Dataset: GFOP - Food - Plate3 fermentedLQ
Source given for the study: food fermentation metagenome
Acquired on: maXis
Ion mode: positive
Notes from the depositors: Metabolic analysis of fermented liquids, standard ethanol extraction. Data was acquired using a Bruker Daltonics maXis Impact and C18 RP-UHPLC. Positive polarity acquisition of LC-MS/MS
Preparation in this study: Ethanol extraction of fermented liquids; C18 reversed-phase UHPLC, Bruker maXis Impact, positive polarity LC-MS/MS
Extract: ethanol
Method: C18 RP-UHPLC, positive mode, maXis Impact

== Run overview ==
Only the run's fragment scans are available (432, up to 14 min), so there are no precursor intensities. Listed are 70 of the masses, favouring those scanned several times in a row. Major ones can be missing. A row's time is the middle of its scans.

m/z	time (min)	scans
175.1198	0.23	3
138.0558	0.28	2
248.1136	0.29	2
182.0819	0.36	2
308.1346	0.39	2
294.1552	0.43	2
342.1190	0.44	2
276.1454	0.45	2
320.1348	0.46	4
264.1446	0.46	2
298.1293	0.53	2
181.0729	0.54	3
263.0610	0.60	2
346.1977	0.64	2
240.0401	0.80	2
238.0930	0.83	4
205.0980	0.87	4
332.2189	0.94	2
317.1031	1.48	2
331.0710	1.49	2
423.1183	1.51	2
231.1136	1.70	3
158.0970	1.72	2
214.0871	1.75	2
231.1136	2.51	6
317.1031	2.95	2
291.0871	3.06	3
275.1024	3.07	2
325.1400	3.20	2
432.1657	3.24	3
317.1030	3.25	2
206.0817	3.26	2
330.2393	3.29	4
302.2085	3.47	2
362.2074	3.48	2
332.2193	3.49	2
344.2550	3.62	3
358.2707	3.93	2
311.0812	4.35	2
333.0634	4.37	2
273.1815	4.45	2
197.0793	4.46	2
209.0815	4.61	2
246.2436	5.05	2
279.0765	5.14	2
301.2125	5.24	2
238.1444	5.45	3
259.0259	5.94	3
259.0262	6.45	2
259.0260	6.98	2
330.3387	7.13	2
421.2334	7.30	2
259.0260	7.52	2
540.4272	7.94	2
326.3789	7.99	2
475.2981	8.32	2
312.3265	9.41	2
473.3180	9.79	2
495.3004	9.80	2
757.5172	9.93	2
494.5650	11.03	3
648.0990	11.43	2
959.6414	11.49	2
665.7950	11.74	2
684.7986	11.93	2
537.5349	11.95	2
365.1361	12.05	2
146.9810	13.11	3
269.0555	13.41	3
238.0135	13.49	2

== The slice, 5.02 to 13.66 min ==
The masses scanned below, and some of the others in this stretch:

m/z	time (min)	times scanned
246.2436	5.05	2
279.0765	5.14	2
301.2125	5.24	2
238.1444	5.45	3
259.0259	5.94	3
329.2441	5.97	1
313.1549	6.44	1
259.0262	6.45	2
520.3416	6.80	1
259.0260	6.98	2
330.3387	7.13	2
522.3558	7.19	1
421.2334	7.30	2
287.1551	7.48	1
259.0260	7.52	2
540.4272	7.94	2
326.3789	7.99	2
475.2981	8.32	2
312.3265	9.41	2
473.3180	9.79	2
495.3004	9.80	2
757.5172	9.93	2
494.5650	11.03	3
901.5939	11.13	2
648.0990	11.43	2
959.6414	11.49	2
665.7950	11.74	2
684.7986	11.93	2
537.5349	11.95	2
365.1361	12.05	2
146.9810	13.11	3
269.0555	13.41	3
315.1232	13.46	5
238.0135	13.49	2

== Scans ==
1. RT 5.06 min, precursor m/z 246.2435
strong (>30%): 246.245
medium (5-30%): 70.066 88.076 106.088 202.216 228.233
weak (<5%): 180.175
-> Ion formula C14H32NO2+; adduct and structure open. Likely class: Fatty Acyls.
Fragment ions:
246.245 precursor
228.233 C14H30NO+ (loss of H2O)

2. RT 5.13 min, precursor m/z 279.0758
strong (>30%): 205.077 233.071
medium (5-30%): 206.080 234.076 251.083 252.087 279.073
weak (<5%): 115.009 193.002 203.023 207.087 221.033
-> C16H11N2O3+; most likely C16H10N2O3 as [M+H]+. No structure assigned.
Fragment ions:
251.083 C15H11N2O2+ (loss of CO)
233.071 C15H9N2O+ (loss of CH2O2)
205.077 C14H9N2+ (loss of C2H2O3)
Candidates for C16H10N2O3 [M+H]+, with the chance of each:
1-(furan-3-yl)-9H-pyrido[3,4-b]indole-3-carboxylic acid, O=C(O)c1cc2c([nH]c3ccccc32)c(-c2ccoc2)n1, p=17%
Dehydroxymethylflazine, O=C(O)c1cc2c([nH]c3ccccc32)c(-c2ccco2)n1, p=15%
not listed, p=68%

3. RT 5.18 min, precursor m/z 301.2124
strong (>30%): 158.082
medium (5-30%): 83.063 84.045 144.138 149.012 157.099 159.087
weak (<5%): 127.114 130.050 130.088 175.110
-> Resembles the [M+H]+ spectrum of a known compound (CCCCCCCC(=O)NC(CCCN)C(=O)O, m/z 259.2016); the precursor differs by +C2H2O. Likely C15H28N2O4, observed as [M+H]+. The link is tentative.
Fragment ions:
175.110 C7H15N2O3+ (loss of C8H14O)
158.082 C7H12NO3+ (loss of C8H17NO)
157.099 C7H13N2O2+ (loss of C8H16O2)
144.138 C8H18NO+ (loss of C7H11NO3)
130.088 C6H12NO2+ (loss of C9H17NO2)

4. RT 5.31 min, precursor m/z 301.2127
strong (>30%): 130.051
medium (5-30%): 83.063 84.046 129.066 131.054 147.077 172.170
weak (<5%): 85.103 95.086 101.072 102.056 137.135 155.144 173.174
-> Level 2: Gln-C10:0 | C15H28N2O4 | [M+H]+ | CCCCCCCCCC(=O)NC(CCC(N)=O)C(=O)O.
Fragment ions:
172.170 C10H22NO+ (*NC(=O)CCCCCCCCC)
155.144 C10H19O+ (*C(=O)CCCCCCCCC)
147.077 C5H11N2O3+ (*NC(CCC(N)=O)C(=O)O)
130.051 C5H8NO3+ (*C(CCC(N)=O)C(=O)O)
129.066 C5H9N2O2+ (loss of C10H20O2)
102.056 C4H8NO2+ (loss of C11H21NO2)
101.072 C4H9N2O+
95.086 C7H11+
85.103 C6H13+ (*CCCCCC)
84.046 C4H6NO+

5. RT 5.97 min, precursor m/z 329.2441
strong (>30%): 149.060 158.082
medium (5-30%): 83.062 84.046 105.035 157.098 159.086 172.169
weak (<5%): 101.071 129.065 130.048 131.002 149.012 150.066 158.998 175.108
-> Ion formula probably C17H33N2O4+.
Fragment ions:
158.082 C7H12NO3+ (loss of C10H21NO)
157.098 C7H13N2O2+ (loss of C10H20O2)
149.060 C9H9O2+
105.035 C7H5O+

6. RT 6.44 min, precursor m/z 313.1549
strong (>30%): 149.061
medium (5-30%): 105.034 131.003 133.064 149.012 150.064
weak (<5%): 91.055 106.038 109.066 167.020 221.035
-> Ion formula probably C18H21N2O3+.
Fragment ions:
149.061 C9H9O2+ (loss of C9H12N2O)
105.034 C7H5O+

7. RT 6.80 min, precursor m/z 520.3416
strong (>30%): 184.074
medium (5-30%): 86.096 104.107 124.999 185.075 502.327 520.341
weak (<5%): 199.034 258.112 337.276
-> Fragments are those of a lysophosphatidylcholine. Mass fits LPC 18:2, C26H50NO7P, as [M+H]+.
Fragment ions:
520.341 precursor
258.112 C8H21NO6P+
184.074 C5H15NO4P+
104.107 C5H14NO+

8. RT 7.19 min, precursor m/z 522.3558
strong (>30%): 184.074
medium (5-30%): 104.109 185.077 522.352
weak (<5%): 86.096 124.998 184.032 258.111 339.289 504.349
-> lysophosphatidylcholine; LPC 18:1; C26H52NO7P; [M+H]+. The chain is known only by its carbons and double bonds.
Fragment ions:
522.352 precursor
184.074 C5H15NO4P+

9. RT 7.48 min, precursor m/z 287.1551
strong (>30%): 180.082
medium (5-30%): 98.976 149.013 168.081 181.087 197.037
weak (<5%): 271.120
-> Ranked ion formulas (unconfirmed): C20H19N2+, score 0.53. Under C20H19N2+: peaks explained: 180.082 C13H10N+, 168.081 C12H10N+. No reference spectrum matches.

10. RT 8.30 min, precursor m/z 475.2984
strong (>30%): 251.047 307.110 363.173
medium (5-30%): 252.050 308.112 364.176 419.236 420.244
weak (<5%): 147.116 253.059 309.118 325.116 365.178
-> C28H44O4P+; most likely C28H43O4P as [M+H]+. No structure assigned. Likely class: Organic phosphoric acids and derivatives.
Fragment ions:
419.236 C24H36O4P+ (loss of C4H8)
363.173 C20H28O4P+ (loss of C8H16)
307.110 C16H20O4P+ (loss of C12H24)
251.047 C12H12O4P+

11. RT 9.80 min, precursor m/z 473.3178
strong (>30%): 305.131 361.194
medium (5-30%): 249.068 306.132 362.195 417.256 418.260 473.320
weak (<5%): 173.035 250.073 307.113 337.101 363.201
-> C29H46O3P+; most likely C29H45O3P as [M+H]+. No structure assigned. Likely class: Benzene and substituted derivatives.
Fragment ions:
473.320 precursor
417.256 C25H38O3P+ (loss of C4H8)
361.194 C21H30O3P+ (loss of C8H16)
305.131 C17H22O3P+ (loss of C12H24)
249.068 C13H14O3P+
Candidates for C29H45O3P [M+H]+, with the chance of each:
CC(C)(C)c1ccc(OP(C)(=O)Oc2ccc(C(C)(C)C)cc2C(C)(C)C)c(C(C)(C)C)c1, p=25%
bis(2,4-ditert-butylphenyl) methyl phosphite, COP(Oc1ccc(C(C)(C)C)cc1C(C)(C)C)Oc1ccc(C(C)(C)C)cc1C(C)(C)C, p=14%
Cc1cc(C(C)(C)C)c(OP(O)Oc2ccc(C(C)(C)C)cc2C(C)(C)C)c(C(C)(C)C)c1, p=11%
not listed, p=50%

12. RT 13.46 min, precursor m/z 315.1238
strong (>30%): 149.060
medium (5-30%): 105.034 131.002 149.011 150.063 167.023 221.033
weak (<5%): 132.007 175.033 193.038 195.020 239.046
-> [M+H]+ of C18H18O5: Diethylene glycol dibenzoate, O=C(OCCOCCOC(=O)c1ccccc1)c1ccccc1, or an isomer much like it.
Fragment ions:
149.060 C9H9O2+ (loss of C9H10O3)
105.034 C7H5O+
Candidates for C18H18O5 [M+H]+, with the chance of each:
Diethylene glycol dibenzoate, O=C(OCCOCCOC(=O)c1ccccc1)c1ccccc1, p=41%
not listed, p=59%

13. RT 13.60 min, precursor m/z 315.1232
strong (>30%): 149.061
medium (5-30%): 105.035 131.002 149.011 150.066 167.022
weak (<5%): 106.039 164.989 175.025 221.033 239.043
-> [M+H]+ of C18H18O5: Diethylene glycol dibenzoate, O=C(OCCOCCOC(=O)c1ccccc1)c1ccccc1, or an isomer much like it.
Fragment ions:
149.061 C9H9O2+ (loss of C9H10O3)
105.035 C7H5O+
Candidates for C18H18O5 [M+H]+, with the chance of each:
Diethylene glycol dibenzoate, O=C(OCCOCCOC(=O)c1ccccc1)c1ccccc1, p=41%
not listed, p=59%

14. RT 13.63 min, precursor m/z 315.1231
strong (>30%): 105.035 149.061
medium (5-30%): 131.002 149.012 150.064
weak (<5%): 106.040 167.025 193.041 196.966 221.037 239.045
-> [M+H]+ of C18H18O5: Diethylene glycol dibenzoate, O=C(OCCOCCOC(=O)c1ccccc1)c1ccccc1, or an isomer much like it.
Fragment ions:
149.061 C9H9O2+ (loss of C9H10O3)
105.035 C7H5O+
Candidates for C18H18O5 [M+H]+, with the chance of each:
Diethylene glycol dibenzoate, O=C(OCCOCCOC(=O)c1ccccc1)c1ccccc1, p=41%
not listed, p=59%

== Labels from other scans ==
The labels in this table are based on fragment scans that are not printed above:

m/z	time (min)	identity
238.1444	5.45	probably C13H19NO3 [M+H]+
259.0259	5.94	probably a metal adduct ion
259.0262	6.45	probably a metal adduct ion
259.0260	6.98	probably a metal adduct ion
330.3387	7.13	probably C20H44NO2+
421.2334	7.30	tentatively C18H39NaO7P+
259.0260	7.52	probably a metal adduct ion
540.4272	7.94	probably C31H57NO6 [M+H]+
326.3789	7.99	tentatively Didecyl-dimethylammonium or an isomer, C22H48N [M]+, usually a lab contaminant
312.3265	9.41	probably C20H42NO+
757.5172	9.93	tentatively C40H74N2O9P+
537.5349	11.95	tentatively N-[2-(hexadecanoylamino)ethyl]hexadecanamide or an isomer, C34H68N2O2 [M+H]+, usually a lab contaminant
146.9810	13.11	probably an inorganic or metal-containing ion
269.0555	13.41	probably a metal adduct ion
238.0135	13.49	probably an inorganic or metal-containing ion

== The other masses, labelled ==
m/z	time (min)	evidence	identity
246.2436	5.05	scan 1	C14H32NO2+
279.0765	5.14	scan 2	probably C16H10N2O3 [M+H]+
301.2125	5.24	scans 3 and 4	putatively Gln-C10:0, C15H28N2O4 [M+H]+
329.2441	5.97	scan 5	tentatively C17H33N2O4+
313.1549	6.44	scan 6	tentatively C18H21N2O3+
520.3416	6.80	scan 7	LPC 18:2, C26H50NO7P [M+H]+
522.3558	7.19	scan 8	LPC 18:1, C26H52NO7P [M+H]+
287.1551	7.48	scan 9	not assigned
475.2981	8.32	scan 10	probably C28H43O4P [M+H]+
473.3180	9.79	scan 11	probably C29H45O3P [M+H]+
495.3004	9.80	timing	probably [M+Na]+ of the molecule that gives 473.3180 (C29H45O3P)
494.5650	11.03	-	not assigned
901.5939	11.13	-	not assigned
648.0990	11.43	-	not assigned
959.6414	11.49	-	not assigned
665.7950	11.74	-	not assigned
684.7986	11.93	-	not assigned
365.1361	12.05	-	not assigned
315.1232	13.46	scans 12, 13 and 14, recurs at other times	Diethylene glycol dibenzoate or an isomer, C18H18O5 [M+H]+, usually a lab contaminant (perhaps background, or a peak's tail)

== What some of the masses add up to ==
- At 9.79 min, 2 masses probably come from one molecule, C29H45O3P: 473.3180 [M+H]+ and 495.3004 [M+Na]+.